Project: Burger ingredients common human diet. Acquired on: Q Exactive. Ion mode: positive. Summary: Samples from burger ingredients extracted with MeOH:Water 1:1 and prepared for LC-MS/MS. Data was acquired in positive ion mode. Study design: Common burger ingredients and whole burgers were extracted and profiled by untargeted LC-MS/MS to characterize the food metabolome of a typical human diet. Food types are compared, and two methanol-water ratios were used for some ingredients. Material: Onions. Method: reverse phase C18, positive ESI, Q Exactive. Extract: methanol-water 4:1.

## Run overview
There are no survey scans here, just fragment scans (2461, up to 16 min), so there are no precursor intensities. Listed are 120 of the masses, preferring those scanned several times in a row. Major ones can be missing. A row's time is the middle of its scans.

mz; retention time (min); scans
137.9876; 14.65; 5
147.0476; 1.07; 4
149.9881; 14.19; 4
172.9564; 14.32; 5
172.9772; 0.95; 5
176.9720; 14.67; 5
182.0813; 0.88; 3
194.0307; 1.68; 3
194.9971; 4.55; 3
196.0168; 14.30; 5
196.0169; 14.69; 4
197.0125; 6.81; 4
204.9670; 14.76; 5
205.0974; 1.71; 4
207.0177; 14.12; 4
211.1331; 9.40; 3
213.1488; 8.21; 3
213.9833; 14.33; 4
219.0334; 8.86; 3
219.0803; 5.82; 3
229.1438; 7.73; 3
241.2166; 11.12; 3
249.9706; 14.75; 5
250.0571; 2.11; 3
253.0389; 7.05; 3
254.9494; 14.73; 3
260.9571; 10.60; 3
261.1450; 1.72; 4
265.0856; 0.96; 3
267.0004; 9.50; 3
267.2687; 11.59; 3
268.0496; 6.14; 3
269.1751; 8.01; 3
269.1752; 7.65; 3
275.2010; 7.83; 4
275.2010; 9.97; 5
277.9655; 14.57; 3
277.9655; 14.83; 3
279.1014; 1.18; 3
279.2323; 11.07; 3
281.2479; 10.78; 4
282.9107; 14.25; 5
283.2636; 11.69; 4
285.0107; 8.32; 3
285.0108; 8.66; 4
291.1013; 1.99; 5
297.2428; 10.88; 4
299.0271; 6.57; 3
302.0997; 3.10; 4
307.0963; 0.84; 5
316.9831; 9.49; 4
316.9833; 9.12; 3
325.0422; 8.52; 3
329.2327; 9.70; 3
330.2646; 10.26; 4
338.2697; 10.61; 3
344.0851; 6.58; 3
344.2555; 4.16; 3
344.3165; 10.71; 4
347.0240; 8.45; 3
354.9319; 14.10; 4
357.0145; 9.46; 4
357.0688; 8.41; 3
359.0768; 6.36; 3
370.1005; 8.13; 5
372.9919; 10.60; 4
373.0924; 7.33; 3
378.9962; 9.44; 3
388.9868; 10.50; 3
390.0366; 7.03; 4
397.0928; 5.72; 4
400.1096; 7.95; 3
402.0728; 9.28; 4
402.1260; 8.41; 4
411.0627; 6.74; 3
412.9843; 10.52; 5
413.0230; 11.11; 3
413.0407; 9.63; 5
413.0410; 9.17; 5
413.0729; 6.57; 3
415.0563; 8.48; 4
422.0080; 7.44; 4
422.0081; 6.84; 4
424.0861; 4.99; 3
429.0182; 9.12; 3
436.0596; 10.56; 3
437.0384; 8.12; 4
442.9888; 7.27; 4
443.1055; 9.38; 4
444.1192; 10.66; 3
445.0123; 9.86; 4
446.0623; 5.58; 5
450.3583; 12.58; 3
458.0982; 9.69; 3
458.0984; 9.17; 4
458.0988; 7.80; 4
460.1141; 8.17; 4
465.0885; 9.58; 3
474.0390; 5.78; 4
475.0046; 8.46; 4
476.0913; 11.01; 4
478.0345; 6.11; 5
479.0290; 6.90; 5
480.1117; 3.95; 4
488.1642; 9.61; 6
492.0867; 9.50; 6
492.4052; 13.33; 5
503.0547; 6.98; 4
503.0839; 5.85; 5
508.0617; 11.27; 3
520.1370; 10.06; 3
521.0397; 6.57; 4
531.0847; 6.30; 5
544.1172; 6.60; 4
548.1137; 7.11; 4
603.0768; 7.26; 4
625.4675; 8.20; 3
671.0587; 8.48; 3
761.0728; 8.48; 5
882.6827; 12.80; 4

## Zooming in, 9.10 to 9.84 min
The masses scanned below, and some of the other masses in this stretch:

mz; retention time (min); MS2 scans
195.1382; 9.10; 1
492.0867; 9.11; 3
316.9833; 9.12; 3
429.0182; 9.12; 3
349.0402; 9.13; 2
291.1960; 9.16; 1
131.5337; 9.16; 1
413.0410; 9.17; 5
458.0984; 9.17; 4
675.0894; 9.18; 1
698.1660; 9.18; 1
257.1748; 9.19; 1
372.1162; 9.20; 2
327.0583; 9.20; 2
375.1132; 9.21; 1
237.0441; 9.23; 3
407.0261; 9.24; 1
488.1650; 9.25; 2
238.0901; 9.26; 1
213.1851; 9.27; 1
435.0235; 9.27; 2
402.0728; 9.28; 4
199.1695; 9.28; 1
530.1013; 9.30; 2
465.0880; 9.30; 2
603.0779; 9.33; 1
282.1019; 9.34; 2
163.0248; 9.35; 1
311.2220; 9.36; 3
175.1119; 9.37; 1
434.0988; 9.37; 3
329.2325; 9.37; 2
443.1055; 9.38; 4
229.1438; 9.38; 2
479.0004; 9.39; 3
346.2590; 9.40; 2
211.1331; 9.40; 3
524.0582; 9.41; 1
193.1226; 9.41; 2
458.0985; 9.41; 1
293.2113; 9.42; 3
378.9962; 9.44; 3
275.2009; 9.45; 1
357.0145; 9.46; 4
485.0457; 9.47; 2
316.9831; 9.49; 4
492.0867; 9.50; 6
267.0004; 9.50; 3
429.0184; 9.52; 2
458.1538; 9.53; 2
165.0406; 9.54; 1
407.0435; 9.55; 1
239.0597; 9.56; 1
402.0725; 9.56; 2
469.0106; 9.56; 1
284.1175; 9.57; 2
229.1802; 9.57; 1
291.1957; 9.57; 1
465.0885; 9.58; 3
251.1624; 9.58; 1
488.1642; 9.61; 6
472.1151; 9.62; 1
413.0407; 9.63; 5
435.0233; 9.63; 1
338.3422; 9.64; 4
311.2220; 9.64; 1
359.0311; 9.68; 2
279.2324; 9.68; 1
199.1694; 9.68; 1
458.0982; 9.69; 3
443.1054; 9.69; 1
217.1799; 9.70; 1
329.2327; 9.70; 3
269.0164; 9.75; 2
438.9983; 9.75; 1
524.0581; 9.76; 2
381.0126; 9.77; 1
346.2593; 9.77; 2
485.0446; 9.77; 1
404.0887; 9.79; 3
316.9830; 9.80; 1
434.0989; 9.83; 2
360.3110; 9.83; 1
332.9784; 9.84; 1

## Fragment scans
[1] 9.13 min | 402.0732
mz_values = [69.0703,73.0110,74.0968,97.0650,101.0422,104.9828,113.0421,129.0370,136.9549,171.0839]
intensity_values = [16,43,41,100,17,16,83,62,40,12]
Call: Low-mass fragments fit 97.0650 C6H9O+, 74.0968 C4H12N+, 69.0703 C5H9+. Tentative formulas, best first: C22H16N3OS2+ 0.45.

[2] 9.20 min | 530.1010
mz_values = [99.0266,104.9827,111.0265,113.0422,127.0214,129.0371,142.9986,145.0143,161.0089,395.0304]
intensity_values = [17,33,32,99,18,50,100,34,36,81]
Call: Tentative formulas, best first: C18H28NO13S2+ 0.82. Under C18H28NO13S2+: peaks explained: 395.0304 C10H19O12S2+, 129.0371 C6H9OS+, 127.0214 C6H7OS+, 113.0422 C6H9S+, 111.0265 C6H7S+, 99.0266 C5H7S+.

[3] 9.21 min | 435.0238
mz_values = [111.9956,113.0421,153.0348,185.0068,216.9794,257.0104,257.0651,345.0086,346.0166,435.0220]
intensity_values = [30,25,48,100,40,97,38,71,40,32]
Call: Not annotated.

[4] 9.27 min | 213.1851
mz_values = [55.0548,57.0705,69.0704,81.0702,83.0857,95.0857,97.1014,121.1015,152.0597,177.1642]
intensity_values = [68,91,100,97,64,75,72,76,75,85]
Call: The ion is C13H25O2+. Estimated probability 1.00.
Candidates, with the chance of each:
- 0.04 13-Hydroxytridecanoic acid, O=C(O)CCCCCCCCCCCCO as [M+H-H2O]+
- 0.04 delta-Tridecalactone, CCCCCCCCC1CCCC(=O)O1 as [M+H]+
- 0.03 8-hydroxytridecanoic acid, CCCCCC(O)CCCCCCC(=O)O as [M+H-H2O]+
- 0.89 not listed
Fragment ions:
- 55.0548: C4H7+
- 57.0705: C4H9+
- 69.0704: C5H9+
- 81.0702: C6H9+
- 83.0857: C6H11+
- 95.0857: C7H11+
- 97.1014: C7H13+
- 177.1642: C13H21+ loss of 2 H2O

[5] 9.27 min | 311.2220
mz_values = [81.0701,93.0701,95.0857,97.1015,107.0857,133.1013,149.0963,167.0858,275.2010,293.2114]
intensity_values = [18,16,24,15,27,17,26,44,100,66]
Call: The ion is C18H31O4+. Estimated probability 1.00. Class: Fatty Acyls.
Fragment ions:
- 81.0701: C6H9+
- 93.0701: C7H9+
- 95.0857: C7H11+
- 97.1015: C7H13+
- 107.0857: C8H11+
- 133.1013: C10H13+
- 149.0963: C10H13O+
- 167.0858: C13H11+
- 275.2010: C18H27O2+ loss of 2 H2O
- 293.2114: C18H29O3+ loss of H2O

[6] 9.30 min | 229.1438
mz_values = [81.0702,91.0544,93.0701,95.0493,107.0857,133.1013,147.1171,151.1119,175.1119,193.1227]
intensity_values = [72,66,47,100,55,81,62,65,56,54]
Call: The ion is C12H21O4+. Estimated probability 1.00.
Fragment ions:
- 81.0702: C6H9+
- 91.0544: C7H7+
- 93.0701: C7H9+
- 95.0493: C6H7O+
- 107.0857: C8H11+
- 133.1013: C10H13+
- 147.1171: C11H15+
- 151.1119: C10H15O+ loss of C2H6O3
- 175.1119: C12H15O+ loss of 3 H2O
- 193.1227: C12H17O2+ loss of 2 H2O

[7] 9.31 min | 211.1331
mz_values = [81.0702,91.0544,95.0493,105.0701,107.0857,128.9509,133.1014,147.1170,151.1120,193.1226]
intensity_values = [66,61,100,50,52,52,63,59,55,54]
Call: The ion is C12H19O3+. Estimated probability 1.00.
Fragment ions:
- 81.0702: C6H9+
- 91.0544: C7H7+
- 95.0493: C6H7O+
- 105.0701: C8H9+
- 107.0857: C8H11+
- 133.1014: C10H13+ loss of C2H6O3
- 147.1170: C11H15+ loss of CH2O2 + H2O
- 151.1120: C10H15O+ loss of C2H4O2
- 193.1226: C12H17O2+ loss of H2O

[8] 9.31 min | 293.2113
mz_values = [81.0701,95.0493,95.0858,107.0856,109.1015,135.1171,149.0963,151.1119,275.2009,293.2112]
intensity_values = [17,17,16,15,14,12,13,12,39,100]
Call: The ion is C18H29O3+. Estimated probability 1.00.
Fragment ions:
- 81.0701: C6H9+
- 95.0493: C6H7O+
- 95.0858: C7H11+
- 107.0856: C8H11+
- 109.1015: C8H13+
- 135.1171: C10H15+
- 149.0963: C10H13O+
- 151.1119: C10H15O+
- 275.2009: C18H27O2+ loss of H2O
- 293.2112: C18H29O3+ (precursor)

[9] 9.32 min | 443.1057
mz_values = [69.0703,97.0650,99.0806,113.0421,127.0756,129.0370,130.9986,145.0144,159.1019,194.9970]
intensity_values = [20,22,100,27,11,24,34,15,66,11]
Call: Tentative formulas, best first: C17H23N4O6S2+ 0.58. The first would be C17H22N4O6S2 as [M+H]+. Under C17H23N4O6S2+: assigned product ions: 159.1019 C8H15O3+, 129.0370 C6H9OS+, 127.0756 C7H11O2+, 113.0421 C6H9S+, 99.0806 C6H11O+, 97.0650 C6H9O+, 69.0703 C5H9+.

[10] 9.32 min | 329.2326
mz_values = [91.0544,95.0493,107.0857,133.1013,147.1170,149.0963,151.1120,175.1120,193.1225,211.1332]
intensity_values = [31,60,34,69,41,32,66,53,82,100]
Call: The ion is C18H33O5+. This ion alone may not settle the call. Estimated probability 0.96.
Fragment ions:
- 91.0544: C7H7+
- 95.0493: C6H7O+
- 107.0857: C8H11+
- 133.1013: C10H13+
- 147.1170: C11H15+
- 149.0963: C10H13O+
- 151.1120: C10H15O+
- 175.1120: C12H15O+
- 211.1332: C12H19O3+

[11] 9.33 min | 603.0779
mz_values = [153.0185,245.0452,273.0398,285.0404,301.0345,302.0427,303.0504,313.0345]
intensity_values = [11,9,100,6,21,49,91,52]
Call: The ion is C30H19O14+. Estimated probability 0.99.
Fragment ions:
- 153.0185: C7H5O4+
- 245.0452: C13H9O5+
- 273.0398: C14H9O6+
- 285.0404: C15H9O6+
- 301.0345: C15H9O7+
- 302.0427: C15H10O7+•
- 303.0504: C15H11O7+
- 313.0345: C16H9O7+

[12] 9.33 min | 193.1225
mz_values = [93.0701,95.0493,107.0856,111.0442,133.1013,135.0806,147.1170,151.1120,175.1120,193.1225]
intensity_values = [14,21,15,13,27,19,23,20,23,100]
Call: The ion is C12H17O2+. Estimated probability 1.00.
Fragment ions:
- 93.0701: C7H9+
- 95.0493: C6H7O+ loss of C6H10O
- 107.0856: C8H11+ loss of C4H6O2
- 111.0442: C6H7O2+ loss of C6H10
- 133.1013: C10H13+ loss of C2H4O2
- 135.0806: C9H11O+ loss of C3H6O
- 147.1170: C11H15+ loss of CH2O2
- 151.1120: C10H15O+ loss of C2H2O
- 175.1120: C12H15O+ loss of H2O
- 193.1225: C12H17O2+ (precursor)

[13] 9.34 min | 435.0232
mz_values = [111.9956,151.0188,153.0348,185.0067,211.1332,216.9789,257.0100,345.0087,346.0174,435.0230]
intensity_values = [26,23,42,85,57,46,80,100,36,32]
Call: No confident match or formula.

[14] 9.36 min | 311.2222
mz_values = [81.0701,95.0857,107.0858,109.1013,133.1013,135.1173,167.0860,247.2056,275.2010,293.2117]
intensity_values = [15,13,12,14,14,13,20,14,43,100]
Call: The ion is C18H31O4+. Estimated probability 1.00.
Fragment ions:
- 81.0701: C6H9+
- 95.0857: C7H11+
- 107.0858: C8H11+
- 109.1013: C8H13+
- 133.1013: C10H13+
- 135.1173: C10H15+
- 167.0860: C13H11+
- 247.2056: C17H27O+ loss of CH2O2 + H2O
- 275.2010: C18H27O2+ loss of 2 H2O
- 293.2117: C18H29O3+ loss of H2O

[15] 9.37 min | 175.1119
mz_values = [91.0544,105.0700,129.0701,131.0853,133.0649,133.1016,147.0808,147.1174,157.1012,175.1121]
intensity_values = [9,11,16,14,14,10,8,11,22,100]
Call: The ion is C12H15O+. Estimated probability 1.00.
Fragment ions:
- 91.0544: C7H7+ loss of C5H8O
- 105.0700: C8H9+ loss of C4H6O
- 129.0701: C10H9+ loss of C2H6O
- 131.0853: C10H11+ loss of C2H4O
- 133.0649: C9H9O+ loss of C3H6
- 133.1016: C10H13+ loss of C2H2O
- 147.0808: C10H11O+ loss of C2H4
- 147.1174: C11H15+ loss of CO
- 157.1012: C12H13+ loss of H2O
- 175.1121: C12H15O+ (precursor)

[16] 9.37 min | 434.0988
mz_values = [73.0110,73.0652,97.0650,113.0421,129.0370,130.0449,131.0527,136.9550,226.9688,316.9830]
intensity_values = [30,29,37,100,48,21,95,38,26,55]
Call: Low-mass fragments fit 97.0650 C6H9O+, 73.0652 C4H9O+.

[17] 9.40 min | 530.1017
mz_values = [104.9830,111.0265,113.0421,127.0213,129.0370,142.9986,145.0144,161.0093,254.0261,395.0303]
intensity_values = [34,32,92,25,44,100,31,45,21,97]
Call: Not annotated.

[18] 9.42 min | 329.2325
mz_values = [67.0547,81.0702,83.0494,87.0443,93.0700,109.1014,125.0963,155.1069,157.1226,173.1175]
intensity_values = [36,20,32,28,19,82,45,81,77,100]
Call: C18H33O5+; most likely C18H32O5 as [M+H]+. No structure assigned. Estimated probability 0.82.
Fragment ions:
- 67.0547: C5H7+
- 81.0702: C6H9+
- 83.0494: C5H7O+
- 87.0443: C4H7O2+
- 93.0700: C7H9+
- 109.1014: C8H13+
- 125.0963: C8H13O+
- 155.1069: C9H15O2+
- 157.1226: C9H17O2+
- 173.1175: C9H17O3+

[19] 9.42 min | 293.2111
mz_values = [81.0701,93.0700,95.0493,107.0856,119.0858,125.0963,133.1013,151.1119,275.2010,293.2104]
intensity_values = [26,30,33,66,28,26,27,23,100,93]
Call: The ion is C18H29O3+. Estimated probability 1.00.
Fragment ions:
- 81.0701: C6H9+
- 93.0700: C7H9+
- 95.0493: C6H7O+
- 107.0856: C8H11+
- 119.0858: C9H11+
- 125.0963: C8H13O+
- 133.1013: C10H13+
- 151.1119: C10H15O+
- 275.2010: C18H27O2+ loss of H2O
- 293.2104: C18H29O3+ (precursor)

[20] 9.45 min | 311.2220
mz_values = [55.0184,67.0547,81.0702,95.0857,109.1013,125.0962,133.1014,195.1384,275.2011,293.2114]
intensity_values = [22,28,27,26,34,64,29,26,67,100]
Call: The ion is C18H31O4+. Estimated probability 1.00.
Fragment ions:
- 55.0184: C3H3O+
- 67.0547: C5H7+
- 81.0702: C6H9+
- 95.0857: C7H11+
- 109.1013: C8H13+
- 125.0962: C8H13O+
- 133.1014: C10H13+
- 195.1384: C12H19O2+
- 275.2011: C18H27O2+ loss of 2 H2O
- 293.2114: C18H29O3+ loss of H2O

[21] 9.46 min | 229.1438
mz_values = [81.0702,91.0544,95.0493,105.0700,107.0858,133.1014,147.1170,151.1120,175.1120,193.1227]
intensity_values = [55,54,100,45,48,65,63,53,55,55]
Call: C12H21O4+; most likely C12H20O4 as [M+H]+. No structure assigned. Estimated probability 0.84.
Fragment ions:
- 81.0702: C6H9+
- 91.0544: C7H7+
- 95.0493: C6H7O+
- 105.0700: C8H9+
- 107.0858: C8H11+
- 133.1014: C10H13+
- 147.1170: C11H15+
- 151.1120: C10H15O+ loss of C2H6O3
- 175.1120: C12H15O+ loss of 3 H2O
- 193.1227: C12H17O2+ loss of 2 H2O

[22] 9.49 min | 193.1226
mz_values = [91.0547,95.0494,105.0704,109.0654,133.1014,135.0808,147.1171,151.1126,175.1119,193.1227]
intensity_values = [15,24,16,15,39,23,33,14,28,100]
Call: Appears at about the same time as scan 21, and the two masses fit one molecule, C12H20O4, as [M+H]+ there and [M+H-2H2O]+ here. That would make the ion C12H17O2+.
Fragment ions:
- 91.0547: C7H7+
- 95.0494: C6H7O+ loss of C6H10O
- 105.0704: C8H9+ loss of C4H8O2
- 109.0654: C7H9O+ loss of C5H8O
- 133.1014: C10H13+ loss of C2H4O2
- 135.0808: C9H11O+ loss of C3H6O
- 147.1171: C11H15+ loss of CH2O2
- 151.1126: C10H15O+ loss of C2H2O
- 175.1119: C12H15O+ loss of H2O
- 193.1227: C12H17O2+ (precursor)

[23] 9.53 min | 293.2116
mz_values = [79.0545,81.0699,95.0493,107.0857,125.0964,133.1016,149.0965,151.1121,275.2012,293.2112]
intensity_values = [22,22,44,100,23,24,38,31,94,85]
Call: The ion is C18H29O3+. Estimated probability 1.00.
Fragment ions:
- 79.0545: C6H7+
- 81.0699: C6H9+
- 95.0493: C6H7O+
- 107.0857: C8H11+
- 125.0964: C8H13O+
- 133.1016: C10H13+
- 149.0965: C10H13O+
- 151.1121: C10H15O+
- 275.2012: C18H27O2+ loss of H2O
- 293.2112: C18H29O3+ (precursor)

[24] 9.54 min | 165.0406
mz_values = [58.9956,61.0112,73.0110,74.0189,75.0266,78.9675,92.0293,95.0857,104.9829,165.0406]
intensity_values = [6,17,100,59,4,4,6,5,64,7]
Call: C6H13OS2+; most likely C6H12OS2 as [M+H]+. No structure assigned. Estimated probability 0.96. Class: Sulfenyl compounds.
Candidates for C6H12OS2 [M+H]+, with the chance of each:
- 0.18 Allicin + 2H, CC=CS[S+]([O-])CCC
- 0.09 C=CCS(=S)OCCC
- 0.73 not listed
Fragment ions:
- 58.9956: C2H3S+
- 61.0112: C2H5S+
- 73.0110: C3H5S+ loss of C3H8OS
- 75.0266: C3H7S+ loss of C3H6OS
- 78.9675: CH3S2+ loss of C5H10O
- 104.9829: C3H5S2+ loss of C3H8O
- 165.0406: C6H13OS2+ (precursor)

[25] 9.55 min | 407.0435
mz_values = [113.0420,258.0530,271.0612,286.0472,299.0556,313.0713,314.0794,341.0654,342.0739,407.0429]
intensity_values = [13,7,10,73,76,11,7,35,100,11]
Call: Level 4: C18H14O9S | [M+H]+.
Fragment ions:
- 113.0420: C6H9S+
- 271.0612: C15H11O5+
- 286.0472: C15H10O6+•
- 299.0556: C16H11O6+
- 313.0713: C17H13O6+ loss of CH2O3S
- 341.0654: C18H13O7+ loss of H2O2S
- 342.0739: C18H14O7+•
- 407.0429: C18H15O9S+ (precursor)

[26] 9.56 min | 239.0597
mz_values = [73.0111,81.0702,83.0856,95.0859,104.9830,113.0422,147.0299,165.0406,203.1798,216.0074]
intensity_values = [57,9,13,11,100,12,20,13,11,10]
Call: C9H19OS3+; most likely C9H18OS3 as [M+H]+. No structure assigned. Estimated probability 0.70.
Candidates for C9H18OS3 [M+H]+, with the chance of each:
- 0.48 1-Propenyl 1-(propylsulfinyl)propyl disulfide, CC=CSSC(CC)[S+]([O-])CCC
- 0.03 1-(propyldisulfanyl)-3-propylsulfinylprop-1-ene, CCCSSC=CCS(=O)CCC
- 0.49 not listed
Fragment ions:
- 73.0111: C3H5S+
- 81.0702: C6H9+
- 83.0856: C6H11+
- 95.0859: C7H11+
- 104.9830: C3H5S2+
- 113.0422: C6H9S+
- 147.0299: C6H11S2+ loss of C3H8OS
- 165.0406: C6H13OS2+ loss of C3H6S

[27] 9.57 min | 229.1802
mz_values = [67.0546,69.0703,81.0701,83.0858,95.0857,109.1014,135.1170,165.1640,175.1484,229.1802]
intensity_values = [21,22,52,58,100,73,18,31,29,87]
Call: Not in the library, but it fragments like FA 18:2;O offset by -68.0626 = -C5H8. Ion C13H25O3+, neutral C13H24O3. Treat the relationship as a lead only.
Fragment ions:
- 67.0546: C5H7+
- 69.0703: C5H9+
- 81.0701: C6H9+
- 83.0858: C6H11+
- 95.0857: C7H11+
- 109.1014: C8H13+
- 135.1170: C10H15+
- 175.1484: C13H19+ loss of 3 H2O
- 229.1802: C13H25O3+ (precursor)

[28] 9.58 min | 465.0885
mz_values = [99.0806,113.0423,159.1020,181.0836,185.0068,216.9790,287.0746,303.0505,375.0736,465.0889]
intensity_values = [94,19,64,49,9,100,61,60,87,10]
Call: Low-mass fragments fit 159.1020 C8H15O3+, 99.0806 C6H11O+.

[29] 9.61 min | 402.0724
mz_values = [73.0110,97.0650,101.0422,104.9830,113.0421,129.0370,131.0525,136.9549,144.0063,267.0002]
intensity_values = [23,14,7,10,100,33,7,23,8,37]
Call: Low-mass fragments fit 97.0650 C6H9O+.

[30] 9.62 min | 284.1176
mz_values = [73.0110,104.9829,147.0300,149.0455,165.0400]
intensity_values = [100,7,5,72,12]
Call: No confident match or formula.

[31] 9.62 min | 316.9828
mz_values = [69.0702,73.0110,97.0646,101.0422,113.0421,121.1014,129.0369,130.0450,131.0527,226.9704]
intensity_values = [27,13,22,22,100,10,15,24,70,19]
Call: Low-mass fragments fit 97.0646 C6H9O+, 69.0702 C5H9+.

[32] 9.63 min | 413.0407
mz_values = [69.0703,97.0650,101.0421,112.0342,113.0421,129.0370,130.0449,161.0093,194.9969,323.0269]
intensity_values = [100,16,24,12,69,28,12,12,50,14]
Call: Low-mass fragments fit 97.0650 C6H9O+, 69.0703 C5H9+. Tentative formulas, best first: C14H13N4O9S+ 0.17.

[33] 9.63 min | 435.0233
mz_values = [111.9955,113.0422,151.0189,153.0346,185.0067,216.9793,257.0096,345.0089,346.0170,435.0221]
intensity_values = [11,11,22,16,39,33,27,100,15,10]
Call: Unknown.

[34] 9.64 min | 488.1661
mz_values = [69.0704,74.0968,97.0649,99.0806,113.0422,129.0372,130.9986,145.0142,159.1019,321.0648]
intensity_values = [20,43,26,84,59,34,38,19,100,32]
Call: Low-mass fragments fit 159.1019 C8H15O3+, 99.0806 C6H11O+, 97.0649 C6H9O+, 74.0968 C4H12N+, 69.0704 C5H9+.

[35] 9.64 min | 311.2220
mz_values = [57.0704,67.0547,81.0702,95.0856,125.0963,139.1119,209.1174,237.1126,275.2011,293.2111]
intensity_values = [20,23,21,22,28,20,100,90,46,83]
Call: The ion is C18H31O4+. Estimated probability 1.00. Class: Fatty Acyls.
Fragment ions:
- 57.0704: C4H9+
- 67.0547: C5H7+
- 81.0702: C6H9+
- 95.0856: C7H11+
- 125.0963: C8H13O+
- 139.1119: C9H15O+
- 209.1174: C12H17O3+
- 275.2011: C18H27O2+ loss of 2 H2O
- 293.2111: C18H29O3+ loss of H2O

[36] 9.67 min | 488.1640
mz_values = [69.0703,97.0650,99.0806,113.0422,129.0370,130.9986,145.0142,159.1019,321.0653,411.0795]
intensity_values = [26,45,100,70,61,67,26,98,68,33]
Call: Low-mass fragments fit 159.1019 C8H15O3+, 99.0806 C6H11O+, 97.0650 C6H9O+, 69.0703 C5H9+.

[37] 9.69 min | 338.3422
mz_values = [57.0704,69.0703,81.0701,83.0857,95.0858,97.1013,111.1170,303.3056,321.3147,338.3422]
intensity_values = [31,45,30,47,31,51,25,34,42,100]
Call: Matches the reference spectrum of FA 22:1 amide: C22H43NO, ion [M+H]+. Double-bond position and branching are not determined.
Fragment ions:
- 57.0704: C4H9+
- 69.0703: C5H9+
- 81.0701: C6H9+
- 83.0857: C6H11+
- 95.0858: C7H11+
- 97.1013: C7H13+
- 111.1170: C8H15+
- 303.3056: C22H39+ loss of H2O + NH3
- 321.3147: C22H41O+ loss of NH3
- 338.3422: C22H44NO+ (precursor)

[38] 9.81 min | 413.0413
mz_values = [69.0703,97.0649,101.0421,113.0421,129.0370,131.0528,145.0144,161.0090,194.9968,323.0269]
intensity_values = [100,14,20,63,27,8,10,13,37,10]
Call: Low-mass fragments fit 97.0649 C6H9O+, 69.0703 C5H9+.

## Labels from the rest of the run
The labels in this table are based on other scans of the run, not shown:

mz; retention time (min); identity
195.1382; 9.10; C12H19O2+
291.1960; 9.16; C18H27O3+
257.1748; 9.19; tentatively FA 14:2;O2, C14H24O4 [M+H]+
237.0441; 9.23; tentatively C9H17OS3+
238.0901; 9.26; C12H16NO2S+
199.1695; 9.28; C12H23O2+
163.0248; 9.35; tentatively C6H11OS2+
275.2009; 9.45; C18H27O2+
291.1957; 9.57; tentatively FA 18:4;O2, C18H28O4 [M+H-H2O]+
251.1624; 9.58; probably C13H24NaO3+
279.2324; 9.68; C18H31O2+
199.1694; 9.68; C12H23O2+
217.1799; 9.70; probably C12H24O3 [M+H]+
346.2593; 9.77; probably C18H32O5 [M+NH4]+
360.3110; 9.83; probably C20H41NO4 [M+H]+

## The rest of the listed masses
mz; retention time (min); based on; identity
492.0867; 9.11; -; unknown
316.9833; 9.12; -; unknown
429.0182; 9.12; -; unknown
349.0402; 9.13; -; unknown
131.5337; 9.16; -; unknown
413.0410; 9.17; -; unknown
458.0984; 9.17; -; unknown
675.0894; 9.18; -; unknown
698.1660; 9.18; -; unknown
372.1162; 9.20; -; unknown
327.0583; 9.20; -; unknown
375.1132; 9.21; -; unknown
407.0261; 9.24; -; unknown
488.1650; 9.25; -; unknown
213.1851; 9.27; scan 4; C13H25O2+
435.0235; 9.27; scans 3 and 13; unknown
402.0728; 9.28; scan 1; unknown
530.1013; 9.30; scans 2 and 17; unknown
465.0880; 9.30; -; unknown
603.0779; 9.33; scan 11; C30H19O14+
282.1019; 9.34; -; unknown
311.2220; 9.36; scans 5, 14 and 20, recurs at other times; C18H31O4+ (perhaps background, or a peak's tail)
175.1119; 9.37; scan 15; C12H15O+
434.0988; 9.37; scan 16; unknown
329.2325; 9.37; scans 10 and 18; probably C18H32O5 [M+H]+
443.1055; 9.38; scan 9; unknown
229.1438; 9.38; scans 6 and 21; probably C12H20O4 [M+H]+
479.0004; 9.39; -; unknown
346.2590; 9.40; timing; probably [M+NH4]+ of the molecule that gives 329.2325 (C18H32O5)
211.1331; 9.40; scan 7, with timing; probably [M+H-H2O]+ of the molecule that gives 229.1438 (C12H20O4)
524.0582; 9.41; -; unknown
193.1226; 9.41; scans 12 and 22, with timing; probably [M+H-2H2O]+ of the molecule that gives 229.1438 (C12H20O4)
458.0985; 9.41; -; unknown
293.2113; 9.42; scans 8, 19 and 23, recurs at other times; C18H29O3+ (perhaps background, or a peak's tail)
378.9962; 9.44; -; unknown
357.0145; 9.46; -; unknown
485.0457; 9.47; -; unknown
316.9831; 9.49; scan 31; unknown
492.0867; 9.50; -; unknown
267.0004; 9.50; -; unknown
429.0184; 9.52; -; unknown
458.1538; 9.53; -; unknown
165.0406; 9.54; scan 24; probably C6H12OS2 [M+H]+
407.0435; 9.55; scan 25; probably C18H14O9S [M+H]+
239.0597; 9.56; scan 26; probably C9H18OS3 [M+H]+
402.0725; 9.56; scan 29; unknown
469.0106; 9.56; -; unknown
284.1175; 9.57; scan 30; unknown
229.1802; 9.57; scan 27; C13H25O3+
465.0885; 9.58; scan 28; unknown
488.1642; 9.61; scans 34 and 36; unknown
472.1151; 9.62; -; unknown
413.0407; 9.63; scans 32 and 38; unknown
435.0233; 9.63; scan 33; unknown
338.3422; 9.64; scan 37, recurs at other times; putatively FA 22:1 amide, C22H43NO [M+H]+, usually a lab contaminant (perhaps background, or a peak's tail)
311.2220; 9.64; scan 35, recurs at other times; C18H31O4+ (perhaps background, or a peak's tail)
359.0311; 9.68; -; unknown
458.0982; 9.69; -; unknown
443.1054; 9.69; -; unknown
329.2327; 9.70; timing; probably [M+H]+ of the molecule that gives 346.2593 (C18H32O5)
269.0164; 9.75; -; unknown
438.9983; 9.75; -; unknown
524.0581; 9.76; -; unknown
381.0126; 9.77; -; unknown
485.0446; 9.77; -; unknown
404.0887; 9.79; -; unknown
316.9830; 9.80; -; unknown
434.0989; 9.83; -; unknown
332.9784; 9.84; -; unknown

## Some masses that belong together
- At 9.37 min, 2 masses probably come from one molecule, C18H32O5: 329.2325 [M+H]+ and 346.2590 [M+NH4]+.
- At 9.38 min, 3 masses probably come from one molecule, C12H20O4: 229.1438 [M+H]+, 211.1331 [M+H-H2O]+ and 193.1226 [M+H-2H2O]+.
- At 9.77 min, 2 masses probably come from one molecule, C18H32O5: 346.2593 [M+NH4]+ and 329.2327 [M+H]+.